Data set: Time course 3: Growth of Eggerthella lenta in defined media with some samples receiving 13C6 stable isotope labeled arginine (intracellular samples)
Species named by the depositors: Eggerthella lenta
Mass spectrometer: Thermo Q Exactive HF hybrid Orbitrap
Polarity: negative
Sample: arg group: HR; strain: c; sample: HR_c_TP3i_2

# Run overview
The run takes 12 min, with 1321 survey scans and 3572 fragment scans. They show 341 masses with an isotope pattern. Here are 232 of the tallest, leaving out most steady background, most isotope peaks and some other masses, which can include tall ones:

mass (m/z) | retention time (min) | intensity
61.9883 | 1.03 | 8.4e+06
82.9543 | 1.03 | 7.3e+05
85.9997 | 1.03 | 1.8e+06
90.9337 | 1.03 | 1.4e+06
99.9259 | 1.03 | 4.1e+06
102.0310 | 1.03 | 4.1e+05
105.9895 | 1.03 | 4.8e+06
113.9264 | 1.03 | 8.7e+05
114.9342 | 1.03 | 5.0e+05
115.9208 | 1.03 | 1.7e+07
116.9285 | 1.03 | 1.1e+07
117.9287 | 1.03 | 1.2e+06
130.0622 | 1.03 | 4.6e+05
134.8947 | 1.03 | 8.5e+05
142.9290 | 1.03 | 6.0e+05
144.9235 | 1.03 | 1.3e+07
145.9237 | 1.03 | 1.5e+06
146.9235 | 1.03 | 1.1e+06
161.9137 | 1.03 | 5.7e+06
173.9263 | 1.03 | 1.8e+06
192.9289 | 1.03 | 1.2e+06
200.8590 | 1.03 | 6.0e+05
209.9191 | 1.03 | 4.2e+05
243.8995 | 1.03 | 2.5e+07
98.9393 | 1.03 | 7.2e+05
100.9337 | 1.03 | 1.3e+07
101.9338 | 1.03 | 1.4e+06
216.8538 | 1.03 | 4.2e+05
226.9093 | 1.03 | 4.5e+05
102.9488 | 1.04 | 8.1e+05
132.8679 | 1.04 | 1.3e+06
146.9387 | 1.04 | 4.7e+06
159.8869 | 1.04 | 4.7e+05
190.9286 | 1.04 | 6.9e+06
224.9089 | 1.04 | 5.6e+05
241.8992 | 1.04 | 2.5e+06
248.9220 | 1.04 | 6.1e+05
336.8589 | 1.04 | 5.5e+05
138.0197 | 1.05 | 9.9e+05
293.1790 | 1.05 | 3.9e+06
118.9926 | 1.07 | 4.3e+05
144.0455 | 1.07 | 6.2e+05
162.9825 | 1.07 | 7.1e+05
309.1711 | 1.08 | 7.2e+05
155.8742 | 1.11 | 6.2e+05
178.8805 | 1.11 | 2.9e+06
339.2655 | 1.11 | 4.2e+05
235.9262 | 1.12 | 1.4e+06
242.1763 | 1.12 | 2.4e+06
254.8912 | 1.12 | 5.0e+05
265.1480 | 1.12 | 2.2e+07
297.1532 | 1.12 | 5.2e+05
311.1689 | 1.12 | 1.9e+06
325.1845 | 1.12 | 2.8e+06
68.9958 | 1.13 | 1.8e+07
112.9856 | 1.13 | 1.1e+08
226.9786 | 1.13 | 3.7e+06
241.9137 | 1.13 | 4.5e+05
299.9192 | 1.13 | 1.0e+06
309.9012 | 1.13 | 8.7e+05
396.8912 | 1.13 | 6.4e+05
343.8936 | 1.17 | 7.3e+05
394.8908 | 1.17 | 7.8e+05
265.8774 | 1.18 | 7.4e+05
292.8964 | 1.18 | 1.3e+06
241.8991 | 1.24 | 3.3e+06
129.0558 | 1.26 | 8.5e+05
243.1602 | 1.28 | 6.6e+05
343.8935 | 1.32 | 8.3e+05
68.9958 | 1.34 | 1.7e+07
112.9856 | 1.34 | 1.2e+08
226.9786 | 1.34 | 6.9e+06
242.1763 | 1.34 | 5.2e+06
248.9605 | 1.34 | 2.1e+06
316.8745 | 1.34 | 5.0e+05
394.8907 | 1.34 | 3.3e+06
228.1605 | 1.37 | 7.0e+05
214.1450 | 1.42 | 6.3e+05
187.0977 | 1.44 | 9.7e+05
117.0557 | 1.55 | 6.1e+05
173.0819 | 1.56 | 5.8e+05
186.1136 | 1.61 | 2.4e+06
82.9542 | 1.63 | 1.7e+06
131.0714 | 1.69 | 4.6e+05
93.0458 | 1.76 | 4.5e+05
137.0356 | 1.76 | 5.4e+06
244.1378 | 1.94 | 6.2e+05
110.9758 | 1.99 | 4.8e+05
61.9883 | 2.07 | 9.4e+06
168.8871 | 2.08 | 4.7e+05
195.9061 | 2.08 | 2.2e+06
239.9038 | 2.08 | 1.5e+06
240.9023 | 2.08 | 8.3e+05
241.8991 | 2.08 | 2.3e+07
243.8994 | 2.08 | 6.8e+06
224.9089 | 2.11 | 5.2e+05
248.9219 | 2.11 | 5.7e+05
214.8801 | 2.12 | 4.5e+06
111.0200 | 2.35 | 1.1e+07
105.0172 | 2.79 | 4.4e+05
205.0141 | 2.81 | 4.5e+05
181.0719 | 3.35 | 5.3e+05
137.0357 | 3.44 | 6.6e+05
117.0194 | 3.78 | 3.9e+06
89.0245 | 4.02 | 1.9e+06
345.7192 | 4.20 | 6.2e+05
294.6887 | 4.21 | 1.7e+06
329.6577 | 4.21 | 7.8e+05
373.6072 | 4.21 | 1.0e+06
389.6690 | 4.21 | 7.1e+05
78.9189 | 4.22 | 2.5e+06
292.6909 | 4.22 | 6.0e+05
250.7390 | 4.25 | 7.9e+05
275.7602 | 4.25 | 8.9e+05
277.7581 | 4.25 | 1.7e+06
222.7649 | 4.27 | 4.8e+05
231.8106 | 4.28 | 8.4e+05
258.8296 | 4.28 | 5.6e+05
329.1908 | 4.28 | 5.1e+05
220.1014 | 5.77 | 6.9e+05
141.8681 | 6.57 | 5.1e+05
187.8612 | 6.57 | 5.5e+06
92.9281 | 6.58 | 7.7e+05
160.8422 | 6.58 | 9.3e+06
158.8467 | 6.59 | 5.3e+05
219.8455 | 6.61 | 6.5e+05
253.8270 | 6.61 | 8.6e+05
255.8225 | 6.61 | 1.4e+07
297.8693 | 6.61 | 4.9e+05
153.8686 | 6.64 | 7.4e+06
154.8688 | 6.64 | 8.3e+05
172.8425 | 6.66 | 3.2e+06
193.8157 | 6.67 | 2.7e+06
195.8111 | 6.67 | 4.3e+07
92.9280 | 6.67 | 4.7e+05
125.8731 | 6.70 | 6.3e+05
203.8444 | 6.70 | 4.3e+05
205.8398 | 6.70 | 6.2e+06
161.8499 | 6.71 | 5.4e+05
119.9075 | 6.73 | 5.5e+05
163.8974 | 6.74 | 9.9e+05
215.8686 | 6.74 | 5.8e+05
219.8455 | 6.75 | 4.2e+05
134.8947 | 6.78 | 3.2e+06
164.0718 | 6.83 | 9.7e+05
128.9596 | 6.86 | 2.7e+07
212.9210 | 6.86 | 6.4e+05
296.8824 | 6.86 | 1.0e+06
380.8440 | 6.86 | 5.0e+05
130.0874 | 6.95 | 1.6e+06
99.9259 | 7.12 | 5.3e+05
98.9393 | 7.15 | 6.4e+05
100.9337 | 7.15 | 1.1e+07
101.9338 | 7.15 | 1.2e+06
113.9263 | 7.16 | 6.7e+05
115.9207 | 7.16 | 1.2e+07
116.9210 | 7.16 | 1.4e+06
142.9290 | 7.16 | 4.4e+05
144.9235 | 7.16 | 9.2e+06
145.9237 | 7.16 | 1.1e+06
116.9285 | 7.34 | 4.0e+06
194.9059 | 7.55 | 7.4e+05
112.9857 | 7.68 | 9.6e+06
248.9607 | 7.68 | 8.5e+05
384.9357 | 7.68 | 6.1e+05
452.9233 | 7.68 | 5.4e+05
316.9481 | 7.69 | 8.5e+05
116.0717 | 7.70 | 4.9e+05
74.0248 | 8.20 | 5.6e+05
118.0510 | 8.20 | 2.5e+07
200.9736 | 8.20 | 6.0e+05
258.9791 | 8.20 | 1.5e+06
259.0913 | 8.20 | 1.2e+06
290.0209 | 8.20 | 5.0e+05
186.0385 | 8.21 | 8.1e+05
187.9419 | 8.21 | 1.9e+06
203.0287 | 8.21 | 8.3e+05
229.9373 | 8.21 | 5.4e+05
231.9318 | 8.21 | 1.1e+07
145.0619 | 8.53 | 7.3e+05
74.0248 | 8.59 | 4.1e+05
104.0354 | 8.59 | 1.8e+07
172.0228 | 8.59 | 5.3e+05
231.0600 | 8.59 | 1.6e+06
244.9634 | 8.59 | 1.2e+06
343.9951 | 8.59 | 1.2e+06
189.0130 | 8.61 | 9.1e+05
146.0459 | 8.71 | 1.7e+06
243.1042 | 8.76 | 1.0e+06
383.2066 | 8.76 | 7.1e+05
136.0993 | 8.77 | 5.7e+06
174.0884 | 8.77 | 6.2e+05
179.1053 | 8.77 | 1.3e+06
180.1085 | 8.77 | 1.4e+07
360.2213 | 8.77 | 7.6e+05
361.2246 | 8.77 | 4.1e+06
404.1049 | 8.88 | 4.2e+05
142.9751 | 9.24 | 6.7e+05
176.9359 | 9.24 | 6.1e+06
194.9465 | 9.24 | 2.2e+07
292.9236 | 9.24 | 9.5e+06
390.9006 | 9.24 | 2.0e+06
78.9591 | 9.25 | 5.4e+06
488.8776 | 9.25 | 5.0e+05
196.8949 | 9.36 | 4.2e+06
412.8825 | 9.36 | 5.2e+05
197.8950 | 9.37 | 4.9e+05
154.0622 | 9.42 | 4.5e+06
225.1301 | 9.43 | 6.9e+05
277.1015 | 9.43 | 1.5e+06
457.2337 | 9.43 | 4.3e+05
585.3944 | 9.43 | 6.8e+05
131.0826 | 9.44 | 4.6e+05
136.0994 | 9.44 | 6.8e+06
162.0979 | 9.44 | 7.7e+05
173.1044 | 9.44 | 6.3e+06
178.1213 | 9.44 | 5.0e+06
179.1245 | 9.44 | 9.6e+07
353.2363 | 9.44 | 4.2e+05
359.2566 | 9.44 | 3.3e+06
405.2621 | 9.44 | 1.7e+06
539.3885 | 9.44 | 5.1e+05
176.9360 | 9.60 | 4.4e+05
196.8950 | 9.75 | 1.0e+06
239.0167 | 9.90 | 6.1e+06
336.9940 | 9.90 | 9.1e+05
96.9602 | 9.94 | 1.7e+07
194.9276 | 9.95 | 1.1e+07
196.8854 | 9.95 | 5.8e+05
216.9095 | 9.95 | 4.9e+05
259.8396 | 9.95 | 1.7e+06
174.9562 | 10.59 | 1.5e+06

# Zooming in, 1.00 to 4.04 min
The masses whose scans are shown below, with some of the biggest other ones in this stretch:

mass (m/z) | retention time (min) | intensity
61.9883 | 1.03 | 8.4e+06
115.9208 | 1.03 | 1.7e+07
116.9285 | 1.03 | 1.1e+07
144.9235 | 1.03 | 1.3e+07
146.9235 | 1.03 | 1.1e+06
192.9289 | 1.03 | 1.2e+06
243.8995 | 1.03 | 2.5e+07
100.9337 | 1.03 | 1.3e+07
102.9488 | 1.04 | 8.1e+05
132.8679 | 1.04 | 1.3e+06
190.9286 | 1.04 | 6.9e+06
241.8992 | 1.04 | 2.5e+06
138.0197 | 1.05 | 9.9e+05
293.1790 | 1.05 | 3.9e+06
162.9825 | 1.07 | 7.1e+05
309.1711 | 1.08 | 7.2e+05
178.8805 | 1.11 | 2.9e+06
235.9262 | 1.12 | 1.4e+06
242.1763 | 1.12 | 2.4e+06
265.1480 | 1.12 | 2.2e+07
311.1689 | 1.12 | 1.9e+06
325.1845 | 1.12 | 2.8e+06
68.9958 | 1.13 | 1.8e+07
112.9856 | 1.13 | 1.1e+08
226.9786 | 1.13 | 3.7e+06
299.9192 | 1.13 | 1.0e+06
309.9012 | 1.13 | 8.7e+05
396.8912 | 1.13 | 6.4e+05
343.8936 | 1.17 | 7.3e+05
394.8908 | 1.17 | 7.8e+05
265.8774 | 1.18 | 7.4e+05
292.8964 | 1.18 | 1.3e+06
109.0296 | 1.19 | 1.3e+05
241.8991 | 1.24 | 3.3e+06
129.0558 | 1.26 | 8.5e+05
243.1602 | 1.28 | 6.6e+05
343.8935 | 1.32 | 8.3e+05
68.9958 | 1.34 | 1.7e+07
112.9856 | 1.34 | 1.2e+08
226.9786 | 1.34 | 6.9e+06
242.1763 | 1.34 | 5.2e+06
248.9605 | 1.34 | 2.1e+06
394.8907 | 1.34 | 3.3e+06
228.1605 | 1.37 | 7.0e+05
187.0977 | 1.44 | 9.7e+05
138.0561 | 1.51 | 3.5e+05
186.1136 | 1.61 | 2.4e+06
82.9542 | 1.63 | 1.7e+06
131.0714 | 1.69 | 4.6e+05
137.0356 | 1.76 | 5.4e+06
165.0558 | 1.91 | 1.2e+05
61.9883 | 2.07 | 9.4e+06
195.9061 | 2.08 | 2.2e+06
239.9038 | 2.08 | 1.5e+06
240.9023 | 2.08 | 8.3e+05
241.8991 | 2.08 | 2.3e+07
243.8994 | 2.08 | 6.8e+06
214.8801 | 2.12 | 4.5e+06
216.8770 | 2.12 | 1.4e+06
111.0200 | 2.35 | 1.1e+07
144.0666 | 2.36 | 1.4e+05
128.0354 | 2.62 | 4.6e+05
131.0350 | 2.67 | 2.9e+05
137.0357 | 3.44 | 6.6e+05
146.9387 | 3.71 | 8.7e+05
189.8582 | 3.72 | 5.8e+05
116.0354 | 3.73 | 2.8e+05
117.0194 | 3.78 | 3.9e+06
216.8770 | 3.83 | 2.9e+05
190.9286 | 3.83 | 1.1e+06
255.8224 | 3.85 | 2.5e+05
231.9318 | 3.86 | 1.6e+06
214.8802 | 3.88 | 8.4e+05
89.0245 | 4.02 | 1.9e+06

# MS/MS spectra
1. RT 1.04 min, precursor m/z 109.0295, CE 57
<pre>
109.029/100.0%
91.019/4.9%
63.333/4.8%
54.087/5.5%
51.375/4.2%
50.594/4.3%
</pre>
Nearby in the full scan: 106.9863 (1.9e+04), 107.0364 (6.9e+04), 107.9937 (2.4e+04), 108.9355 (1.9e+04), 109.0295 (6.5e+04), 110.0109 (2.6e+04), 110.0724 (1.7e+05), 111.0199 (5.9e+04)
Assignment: Composition C6H5O2-; not identified further. A better scan would help confirm this.

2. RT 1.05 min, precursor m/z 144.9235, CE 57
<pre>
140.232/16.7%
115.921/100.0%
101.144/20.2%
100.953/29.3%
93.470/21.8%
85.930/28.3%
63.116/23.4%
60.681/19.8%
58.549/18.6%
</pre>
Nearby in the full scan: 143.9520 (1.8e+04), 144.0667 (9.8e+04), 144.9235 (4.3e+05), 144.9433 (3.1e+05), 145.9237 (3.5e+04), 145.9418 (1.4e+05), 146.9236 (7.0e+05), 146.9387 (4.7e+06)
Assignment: Likely inorganic or metal-containing ion.

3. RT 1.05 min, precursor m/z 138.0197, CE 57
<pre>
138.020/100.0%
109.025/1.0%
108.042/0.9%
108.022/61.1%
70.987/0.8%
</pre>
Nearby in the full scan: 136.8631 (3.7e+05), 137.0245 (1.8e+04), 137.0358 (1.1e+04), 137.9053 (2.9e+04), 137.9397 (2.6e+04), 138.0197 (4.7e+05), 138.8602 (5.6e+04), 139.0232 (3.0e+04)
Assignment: Composition C6H4NO3-; not identified further. A better scan would help confirm this.

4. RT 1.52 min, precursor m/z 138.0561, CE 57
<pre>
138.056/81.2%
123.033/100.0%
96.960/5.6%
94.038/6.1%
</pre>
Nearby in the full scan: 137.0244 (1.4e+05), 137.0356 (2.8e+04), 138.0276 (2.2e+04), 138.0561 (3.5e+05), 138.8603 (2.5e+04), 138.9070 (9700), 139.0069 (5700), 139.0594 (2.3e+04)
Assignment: C7H8NO2-; most likely C7H9NO2 as [M-H]-. No structure assigned.
Assigned peaks: m/z 123.033 C6H5NO2-•; m/z 138.056 precursor

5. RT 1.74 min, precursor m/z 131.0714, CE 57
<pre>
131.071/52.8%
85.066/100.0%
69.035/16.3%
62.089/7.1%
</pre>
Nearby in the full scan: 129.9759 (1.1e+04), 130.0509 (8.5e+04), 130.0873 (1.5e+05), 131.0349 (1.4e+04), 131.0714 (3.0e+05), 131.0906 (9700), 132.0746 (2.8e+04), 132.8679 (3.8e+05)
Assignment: Composition C6H11O3-; not identified further. Class: Fatty Acyls.
Assigned peaks: m/z 69.035 C4H5O- (loss of C2H6O2); m/z 85.066 C5H9O- (loss of CH2O2); m/z 131.071 precursor

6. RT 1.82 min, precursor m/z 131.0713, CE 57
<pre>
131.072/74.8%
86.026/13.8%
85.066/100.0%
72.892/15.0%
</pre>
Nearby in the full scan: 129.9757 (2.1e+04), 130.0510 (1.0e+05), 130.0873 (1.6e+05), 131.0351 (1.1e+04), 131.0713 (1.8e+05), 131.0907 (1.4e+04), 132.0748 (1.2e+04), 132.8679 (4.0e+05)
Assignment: Composition C6H11O3-; not identified further.
Assigned peaks: m/z 85.066 C5H9O- (loss of CH2O2); m/z 131.072 precursor

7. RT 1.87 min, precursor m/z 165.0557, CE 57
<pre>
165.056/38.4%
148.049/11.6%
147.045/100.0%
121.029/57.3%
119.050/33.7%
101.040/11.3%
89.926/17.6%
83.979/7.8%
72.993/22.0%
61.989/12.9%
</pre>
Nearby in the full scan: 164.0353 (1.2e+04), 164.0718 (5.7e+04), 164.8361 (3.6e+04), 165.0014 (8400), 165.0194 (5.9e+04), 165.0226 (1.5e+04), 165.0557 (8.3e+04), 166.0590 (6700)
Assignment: Composition C9H9O3-; not identified further.
Assigned peaks: m/z 72.993 C2HO3- (loss of C7H8); m/z 101.040 C8H5- (loss of CH2O2 + H2O); m/z 119.050 C8H7O- (loss of CH2O2); m/z 121.029 C7H5O2- (loss of C2H4O); m/z 147.045 C9H7O2- (loss of H2O); m/z 165.056 precursor

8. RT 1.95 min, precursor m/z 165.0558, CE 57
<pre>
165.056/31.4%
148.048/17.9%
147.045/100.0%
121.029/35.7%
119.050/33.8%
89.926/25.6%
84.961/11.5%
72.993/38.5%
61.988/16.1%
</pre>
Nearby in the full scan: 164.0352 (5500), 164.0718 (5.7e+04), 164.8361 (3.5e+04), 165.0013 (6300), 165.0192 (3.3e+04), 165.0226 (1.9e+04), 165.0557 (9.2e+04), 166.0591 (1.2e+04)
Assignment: Composition C9H9O3-; not identified further.
Assigned peaks: m/z 72.993 C2HO3- (loss of C7H8); m/z 119.050 C8H7O- (loss of CH2O2); m/z 121.029 C7H5O2- (loss of C2H4O); m/z 147.045 C9H7O2- (loss of H2O); m/z 165.056 precursor

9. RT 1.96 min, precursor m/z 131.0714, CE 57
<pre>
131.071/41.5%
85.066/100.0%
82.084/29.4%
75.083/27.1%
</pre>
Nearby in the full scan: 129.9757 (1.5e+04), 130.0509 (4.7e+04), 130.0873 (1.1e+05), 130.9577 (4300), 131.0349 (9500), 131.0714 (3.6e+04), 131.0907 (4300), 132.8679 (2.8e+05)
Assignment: Composition C6H11O3-; not identified further.
Assigned peaks: m/z 85.066 C5H9O- (loss of CH2O2); m/z 131.071 precursor

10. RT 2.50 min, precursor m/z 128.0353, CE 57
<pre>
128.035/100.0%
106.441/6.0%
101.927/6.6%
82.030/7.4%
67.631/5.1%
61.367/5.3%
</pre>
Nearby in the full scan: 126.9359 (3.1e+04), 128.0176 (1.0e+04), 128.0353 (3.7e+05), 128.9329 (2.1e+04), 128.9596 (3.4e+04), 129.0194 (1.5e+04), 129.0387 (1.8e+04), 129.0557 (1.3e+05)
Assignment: Composition C5H6NO3-; not identified further. A better scan would help confirm this.

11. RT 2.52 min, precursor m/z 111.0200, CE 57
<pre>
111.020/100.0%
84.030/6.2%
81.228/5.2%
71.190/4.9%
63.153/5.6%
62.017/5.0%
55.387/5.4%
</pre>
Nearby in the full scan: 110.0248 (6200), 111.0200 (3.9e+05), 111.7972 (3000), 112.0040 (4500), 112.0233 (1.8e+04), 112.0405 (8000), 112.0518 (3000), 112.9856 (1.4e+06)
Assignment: Best ion formula, uncertain: C4H3N2O2-. A better scan would help confirm this.

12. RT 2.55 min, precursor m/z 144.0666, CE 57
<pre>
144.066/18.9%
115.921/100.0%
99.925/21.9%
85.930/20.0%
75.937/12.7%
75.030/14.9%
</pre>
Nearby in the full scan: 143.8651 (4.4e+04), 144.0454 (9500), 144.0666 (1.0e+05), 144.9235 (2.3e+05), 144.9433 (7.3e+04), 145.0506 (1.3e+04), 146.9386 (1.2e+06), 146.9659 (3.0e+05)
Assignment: Best ion formula, uncertain: C6H10NO3-. A better scan would help confirm this. Some main peaks are unassigned, so the spectrum may be mixed.

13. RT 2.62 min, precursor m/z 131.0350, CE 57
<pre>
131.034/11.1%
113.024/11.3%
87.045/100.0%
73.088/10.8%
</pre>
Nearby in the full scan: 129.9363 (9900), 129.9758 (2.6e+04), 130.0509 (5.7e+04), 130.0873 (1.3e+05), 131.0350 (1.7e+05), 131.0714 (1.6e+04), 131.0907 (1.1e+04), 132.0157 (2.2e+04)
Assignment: C5H7O4-; most likely C5H8O4 as [M-H]-. No structure assigned.
Candidates for C5H8O4 [M-H]-, with the chance of each: Glutaric acid, O=C(O)CCCC(=O)O 7%; 2-hydroxy-2-methyl-3-oxobutanoic acid, CC(=O)C(C)(O)C(=O)O 7%; 2,3-dihydroxycyclobutane-1-carboxylic acid, O=C(O)C1CC(O)C1O 7%; something else 79%
Assigned peaks: m/z 87.045 C4H7O2- (loss of CO2); m/z 113.024 C5H5O3- (loss of H2O); m/z 131.034 precursor

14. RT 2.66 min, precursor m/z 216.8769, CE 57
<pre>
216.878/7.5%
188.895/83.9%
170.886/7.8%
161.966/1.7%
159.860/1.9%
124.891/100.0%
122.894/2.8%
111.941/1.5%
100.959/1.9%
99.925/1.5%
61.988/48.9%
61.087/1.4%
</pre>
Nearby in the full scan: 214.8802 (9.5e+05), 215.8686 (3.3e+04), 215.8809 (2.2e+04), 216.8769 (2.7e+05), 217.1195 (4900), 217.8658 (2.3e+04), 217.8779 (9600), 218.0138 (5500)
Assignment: Likely inorganic or metal-containing ion.

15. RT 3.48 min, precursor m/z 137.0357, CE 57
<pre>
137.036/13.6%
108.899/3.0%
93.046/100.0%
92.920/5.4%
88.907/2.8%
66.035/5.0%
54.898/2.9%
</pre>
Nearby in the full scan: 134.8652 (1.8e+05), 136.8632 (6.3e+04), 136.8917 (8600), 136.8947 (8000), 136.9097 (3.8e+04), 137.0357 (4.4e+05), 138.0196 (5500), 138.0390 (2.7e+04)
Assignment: C6H5N2O2-; most likely C6H6N2O2 as [M-H]-. No structure assigned.
Candidates for C6H6N2O2 [M-H]-, with the chance of each: Urocanic acid, O=C(O)C=Cc1cnc[nH]1 12%; 2-aminonicotinic acid, Nc1ncccc1C(=O)O 6%; 2-(2H-pyrimidin-5-ylidene)acetic acid, O=C(O)C=C1C=NCN=C1 5%; 1H-1,4-diazepine-2-carboxylic acid, O=C(O)C1=CN=CC=CN1 4%; something else 73%
Assigned peaks: m/z 66.035 C4H4N- (loss of C2HNO2); m/z 93.046 C5H5N2- (loss of CO2); m/z 137.036 precursor

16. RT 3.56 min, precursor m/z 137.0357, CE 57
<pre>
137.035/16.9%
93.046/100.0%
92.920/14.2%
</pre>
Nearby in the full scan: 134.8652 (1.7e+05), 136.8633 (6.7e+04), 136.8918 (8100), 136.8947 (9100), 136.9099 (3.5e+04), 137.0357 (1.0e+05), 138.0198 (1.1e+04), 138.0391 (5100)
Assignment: C6H5N2O2-; most likely C6H6N2O2 as [M-H]-. No structure assigned.
Candidates for C6H6N2O2 [M-H]-, with the chance of each: Urocanic acid, O=C(O)C=Cc1cnc[nH]1 17%; 1H-1,3-diazepine-7-carboxylic acid, O=C(O)C1=CC=CN=CN1 4%; 2-aminonicotinic acid, Nc1ncccc1C(=O)O 3%; something else 76%
Assigned peaks: m/z 93.046 C5H5N2- (loss of CO2); m/z 137.035 precursor

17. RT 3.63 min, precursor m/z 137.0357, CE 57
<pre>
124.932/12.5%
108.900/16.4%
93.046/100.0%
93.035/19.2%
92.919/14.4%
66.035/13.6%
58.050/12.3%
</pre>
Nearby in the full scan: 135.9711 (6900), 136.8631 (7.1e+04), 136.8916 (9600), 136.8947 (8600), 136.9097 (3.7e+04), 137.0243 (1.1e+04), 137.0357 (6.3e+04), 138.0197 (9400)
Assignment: C6H5N2O2-; most likely C6H6N2O2 as [M-H]-. No structure assigned.
Candidates for C6H6N2O2 [M-H]-, with the chance of each: Urocanic acid, O=C(O)C=Cc1cnc[nH]1 11%; 2-aminonicotinic acid, Nc1ncccc1C(=O)O 8%; something else 81%
Assigned peaks: m/z 66.035 C4H4N- (loss of C2HNO2); m/z 93.046 C5H5N2- (loss of CO2)

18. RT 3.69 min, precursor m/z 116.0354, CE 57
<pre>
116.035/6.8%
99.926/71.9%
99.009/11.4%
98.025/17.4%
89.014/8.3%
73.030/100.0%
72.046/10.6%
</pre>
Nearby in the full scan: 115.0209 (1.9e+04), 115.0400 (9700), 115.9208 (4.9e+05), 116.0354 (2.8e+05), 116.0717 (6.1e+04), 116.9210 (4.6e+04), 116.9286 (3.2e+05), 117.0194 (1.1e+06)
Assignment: Composition C4H6NO3-; not identified further.
Assigned peaks: m/z 72.046 C3H6NO- (loss of CO2); m/z 73.030 C3H5O2- (loss of HNCO); m/z 98.025 C4H4NO2- (loss of H2O); m/z 99.009 C4H3O3- (loss of NH3); m/z 116.035 precursor

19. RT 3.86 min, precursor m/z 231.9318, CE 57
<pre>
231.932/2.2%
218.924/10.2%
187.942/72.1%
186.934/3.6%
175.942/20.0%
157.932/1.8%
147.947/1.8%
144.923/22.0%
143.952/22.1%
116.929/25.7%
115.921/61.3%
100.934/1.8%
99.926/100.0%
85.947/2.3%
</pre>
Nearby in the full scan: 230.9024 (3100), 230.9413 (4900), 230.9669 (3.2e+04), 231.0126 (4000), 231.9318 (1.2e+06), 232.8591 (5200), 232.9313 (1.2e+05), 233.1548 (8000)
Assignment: Likely inorganic or metal-containing ion.

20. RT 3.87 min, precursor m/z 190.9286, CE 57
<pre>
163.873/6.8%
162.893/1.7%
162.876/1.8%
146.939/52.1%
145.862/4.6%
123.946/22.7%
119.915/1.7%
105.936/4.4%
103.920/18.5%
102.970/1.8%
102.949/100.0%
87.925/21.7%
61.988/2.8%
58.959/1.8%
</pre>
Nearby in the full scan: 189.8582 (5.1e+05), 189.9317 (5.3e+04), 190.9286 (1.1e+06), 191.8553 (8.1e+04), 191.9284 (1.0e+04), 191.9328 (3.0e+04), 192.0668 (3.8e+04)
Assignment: Likely inorganic or metal-containing ion.

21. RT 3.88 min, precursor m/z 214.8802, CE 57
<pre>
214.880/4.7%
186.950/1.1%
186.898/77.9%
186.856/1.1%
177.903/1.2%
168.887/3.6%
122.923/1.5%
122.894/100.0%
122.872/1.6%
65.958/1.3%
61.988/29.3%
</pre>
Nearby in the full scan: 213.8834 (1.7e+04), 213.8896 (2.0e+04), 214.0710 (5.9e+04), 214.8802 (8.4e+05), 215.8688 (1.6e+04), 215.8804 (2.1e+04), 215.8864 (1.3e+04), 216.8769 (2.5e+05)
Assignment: Likely inorganic or metal-containing ion.

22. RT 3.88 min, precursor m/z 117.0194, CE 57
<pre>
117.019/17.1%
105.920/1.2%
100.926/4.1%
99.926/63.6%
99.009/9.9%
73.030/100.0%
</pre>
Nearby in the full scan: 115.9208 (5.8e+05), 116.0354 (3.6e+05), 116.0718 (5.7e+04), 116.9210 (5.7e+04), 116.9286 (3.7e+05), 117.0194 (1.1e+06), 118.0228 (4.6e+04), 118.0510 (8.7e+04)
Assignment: Likely Succinic acid, O=C(O)CCC(=O)O (C4H6O4, [M-H]-).
Candidates for C4H6O4 [M-H]-, with the chance of each: Succinic acid, O=C(O)CCC(=O)O 75%; something else 25%
Assigned peaks: m/z 73.030 C3H5O2- (loss of CO2); m/z 99.009 C4H3O3- (loss of H2O); m/z 117.019 precursor

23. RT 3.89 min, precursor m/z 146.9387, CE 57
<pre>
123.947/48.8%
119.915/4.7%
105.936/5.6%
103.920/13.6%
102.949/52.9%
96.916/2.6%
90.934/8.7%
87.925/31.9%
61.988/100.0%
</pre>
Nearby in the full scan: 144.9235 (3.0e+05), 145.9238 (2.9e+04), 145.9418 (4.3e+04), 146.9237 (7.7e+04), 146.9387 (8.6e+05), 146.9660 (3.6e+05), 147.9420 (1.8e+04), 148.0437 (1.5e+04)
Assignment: Likely inorganic or metal-containing ion.

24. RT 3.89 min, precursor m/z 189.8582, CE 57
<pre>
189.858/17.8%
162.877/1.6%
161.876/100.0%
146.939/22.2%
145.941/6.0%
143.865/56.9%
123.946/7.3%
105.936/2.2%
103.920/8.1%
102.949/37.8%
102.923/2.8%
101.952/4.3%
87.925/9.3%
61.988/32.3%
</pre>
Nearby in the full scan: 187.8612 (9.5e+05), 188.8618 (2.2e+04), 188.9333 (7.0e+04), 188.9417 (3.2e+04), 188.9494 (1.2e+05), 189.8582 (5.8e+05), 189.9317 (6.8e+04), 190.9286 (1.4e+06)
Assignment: Likely inorganic or metal-containing ion.

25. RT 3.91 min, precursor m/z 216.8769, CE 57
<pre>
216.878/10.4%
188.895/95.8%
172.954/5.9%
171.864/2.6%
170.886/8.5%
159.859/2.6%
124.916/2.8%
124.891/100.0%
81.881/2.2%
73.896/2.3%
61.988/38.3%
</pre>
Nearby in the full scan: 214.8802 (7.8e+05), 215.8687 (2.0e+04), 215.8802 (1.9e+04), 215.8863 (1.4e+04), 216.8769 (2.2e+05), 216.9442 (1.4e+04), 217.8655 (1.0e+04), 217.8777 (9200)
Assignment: Likely inorganic or metal-containing ion.

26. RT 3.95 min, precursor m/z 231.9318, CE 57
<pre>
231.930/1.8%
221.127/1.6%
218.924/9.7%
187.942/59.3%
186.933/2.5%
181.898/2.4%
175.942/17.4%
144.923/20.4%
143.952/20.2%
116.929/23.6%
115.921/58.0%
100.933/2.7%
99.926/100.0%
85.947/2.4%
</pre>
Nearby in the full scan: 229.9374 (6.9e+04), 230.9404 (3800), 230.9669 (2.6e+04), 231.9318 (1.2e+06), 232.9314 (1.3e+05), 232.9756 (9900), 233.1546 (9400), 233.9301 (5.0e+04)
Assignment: Likely inorganic or metal-containing ion.

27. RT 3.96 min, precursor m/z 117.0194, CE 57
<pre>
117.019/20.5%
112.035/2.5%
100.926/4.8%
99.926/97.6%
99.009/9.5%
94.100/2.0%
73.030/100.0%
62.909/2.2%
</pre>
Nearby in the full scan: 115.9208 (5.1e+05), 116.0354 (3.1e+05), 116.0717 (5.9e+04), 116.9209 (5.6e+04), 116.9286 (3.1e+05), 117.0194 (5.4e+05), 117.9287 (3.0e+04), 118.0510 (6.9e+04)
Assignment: Likely Succinic acid, O=C(O)CCC(=O)O (C4H6O4, [M-H]-).
Candidates for C4H6O4 [M-H]-, with the chance of each: Succinic acid, O=C(O)CCC(=O)O 75%; something else 25%
Assigned peaks: m/z 73.030 C3H5O2- (loss of CO2); m/z 99.009 C4H3O3- (loss of H2O); m/z 117.019 precursor

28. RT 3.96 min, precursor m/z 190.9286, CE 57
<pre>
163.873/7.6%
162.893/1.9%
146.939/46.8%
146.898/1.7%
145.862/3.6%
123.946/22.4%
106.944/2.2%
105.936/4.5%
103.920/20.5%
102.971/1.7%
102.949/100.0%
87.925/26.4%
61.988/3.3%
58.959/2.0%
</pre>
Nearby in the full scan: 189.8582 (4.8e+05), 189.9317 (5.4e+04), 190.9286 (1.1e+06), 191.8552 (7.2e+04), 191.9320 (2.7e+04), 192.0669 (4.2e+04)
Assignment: Likely inorganic or metal-containing ion.

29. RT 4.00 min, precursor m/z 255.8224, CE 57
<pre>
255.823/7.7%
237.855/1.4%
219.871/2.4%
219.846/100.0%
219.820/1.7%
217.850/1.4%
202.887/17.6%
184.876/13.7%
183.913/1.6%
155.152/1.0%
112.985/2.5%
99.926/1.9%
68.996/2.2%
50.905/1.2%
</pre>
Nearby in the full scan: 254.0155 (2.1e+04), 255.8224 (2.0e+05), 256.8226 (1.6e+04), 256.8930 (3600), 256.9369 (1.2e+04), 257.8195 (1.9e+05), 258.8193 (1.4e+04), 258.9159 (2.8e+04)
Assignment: Likely inorganic or metal-containing ion.

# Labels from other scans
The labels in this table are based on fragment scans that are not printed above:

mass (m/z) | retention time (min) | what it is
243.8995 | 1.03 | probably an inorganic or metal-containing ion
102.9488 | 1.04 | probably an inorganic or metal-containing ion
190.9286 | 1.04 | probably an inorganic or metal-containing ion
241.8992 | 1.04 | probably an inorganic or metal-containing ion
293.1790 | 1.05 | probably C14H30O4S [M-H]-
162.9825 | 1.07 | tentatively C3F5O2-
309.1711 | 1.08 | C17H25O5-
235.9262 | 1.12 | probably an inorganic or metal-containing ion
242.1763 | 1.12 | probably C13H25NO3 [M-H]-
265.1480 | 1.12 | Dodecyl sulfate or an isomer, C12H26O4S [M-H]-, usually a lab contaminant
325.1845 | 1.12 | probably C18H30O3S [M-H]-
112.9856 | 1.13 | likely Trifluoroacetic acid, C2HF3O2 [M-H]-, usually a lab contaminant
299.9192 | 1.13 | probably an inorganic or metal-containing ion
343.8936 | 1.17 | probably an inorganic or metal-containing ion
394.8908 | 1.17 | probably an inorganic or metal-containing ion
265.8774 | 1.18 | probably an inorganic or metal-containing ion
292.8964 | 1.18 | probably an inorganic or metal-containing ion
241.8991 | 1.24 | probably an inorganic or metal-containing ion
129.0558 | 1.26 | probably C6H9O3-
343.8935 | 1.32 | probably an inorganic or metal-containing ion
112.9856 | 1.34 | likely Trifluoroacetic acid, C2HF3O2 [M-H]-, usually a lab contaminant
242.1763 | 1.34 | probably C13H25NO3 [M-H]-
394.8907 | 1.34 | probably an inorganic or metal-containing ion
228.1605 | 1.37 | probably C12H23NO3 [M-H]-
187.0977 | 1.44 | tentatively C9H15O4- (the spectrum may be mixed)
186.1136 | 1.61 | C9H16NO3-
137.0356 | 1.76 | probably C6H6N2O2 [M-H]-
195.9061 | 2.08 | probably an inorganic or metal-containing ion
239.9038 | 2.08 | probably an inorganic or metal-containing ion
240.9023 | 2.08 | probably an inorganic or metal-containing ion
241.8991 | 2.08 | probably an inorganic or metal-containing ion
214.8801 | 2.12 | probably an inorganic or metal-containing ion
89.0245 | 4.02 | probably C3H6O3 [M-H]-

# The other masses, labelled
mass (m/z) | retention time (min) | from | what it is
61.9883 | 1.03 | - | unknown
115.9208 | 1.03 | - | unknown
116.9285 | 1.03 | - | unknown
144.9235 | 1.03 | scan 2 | probably an inorganic or metal-containing ion
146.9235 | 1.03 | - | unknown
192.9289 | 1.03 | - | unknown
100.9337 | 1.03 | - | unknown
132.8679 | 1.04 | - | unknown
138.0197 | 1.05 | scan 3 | probably C6H4NO3-
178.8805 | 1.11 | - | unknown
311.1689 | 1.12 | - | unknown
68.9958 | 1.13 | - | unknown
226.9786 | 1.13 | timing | probably [2M-H]- of the molecule that gives 112.9856 (likely Trifluoroacetic acid), usually a lab contaminant
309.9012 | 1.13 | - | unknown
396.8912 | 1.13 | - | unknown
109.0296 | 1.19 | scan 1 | probably C6H5O2-
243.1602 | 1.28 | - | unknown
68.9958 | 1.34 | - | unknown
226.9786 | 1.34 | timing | probably [2M-H]- of the molecule that gives 112.9856 (likely Trifluoroacetic acid), usually a lab contaminant
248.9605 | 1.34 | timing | probably [2M+Na-2H]- of the molecule that gives 112.9856 (likely Trifluoroacetic acid), usually a lab contaminant
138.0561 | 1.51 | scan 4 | probably C7H9NO2 [M-H]-
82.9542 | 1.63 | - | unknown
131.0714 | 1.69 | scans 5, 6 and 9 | C6H11O3-
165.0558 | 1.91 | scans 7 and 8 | C9H9O3-
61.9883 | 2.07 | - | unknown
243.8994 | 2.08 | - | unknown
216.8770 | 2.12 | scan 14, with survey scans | probably an isotope peak of 214.8801
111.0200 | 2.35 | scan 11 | tentatively C4H3N2O2-
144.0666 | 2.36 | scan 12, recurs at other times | tentatively C6H10NO3- (the spectrum may be mixed) (perhaps background, or a peak's tail)
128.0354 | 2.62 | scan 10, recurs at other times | probably C5H6NO3- (perhaps background, or a peak's tail)
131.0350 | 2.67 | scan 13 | probably C5H8O4 [M-H]-
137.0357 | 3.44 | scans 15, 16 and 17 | probably C6H6N2O2 [M-H]-
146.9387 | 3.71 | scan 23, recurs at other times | probably an inorganic or metal-containing ion (perhaps background, or a peak's tail)
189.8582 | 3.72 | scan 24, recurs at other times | probably an inorganic or metal-containing ion (perhaps background, or a peak's tail)
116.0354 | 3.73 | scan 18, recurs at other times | C4H6NO3- (perhaps background, or a peak's tail)
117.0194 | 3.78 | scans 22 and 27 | likely Succinic acid, C4H6O4 [M-H]-
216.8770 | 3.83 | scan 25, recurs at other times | probably an inorganic or metal-containing ion (perhaps background, or a peak's tail)
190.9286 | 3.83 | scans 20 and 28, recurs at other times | probably an inorganic or metal-containing ion (perhaps background, or a peak's tail)
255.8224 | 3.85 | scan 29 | probably an inorganic or metal-containing ion
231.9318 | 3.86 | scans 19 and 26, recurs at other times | probably an inorganic or metal-containing ion (perhaps background, or a peak's tail)
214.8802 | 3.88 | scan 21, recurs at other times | probably an inorganic or metal-containing ion (perhaps background, or a peak's tail)

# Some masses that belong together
- At 1.13 min, 2 masses probably come from one molecule, likely Trifluoroacetic acid (C2HF3O2), usually a lab contaminant: 112.9856 [M-H]- and 226.9786 [2M-H]-.
- At 1.34 min, 3 masses probably come from one molecule, likely Trifluoroacetic acid (C2HF3O2), usually a lab contaminant: 112.9856 [M-H]-, 226.9786 [2M-H]- and 248.9605 [2M+Na-2H]-.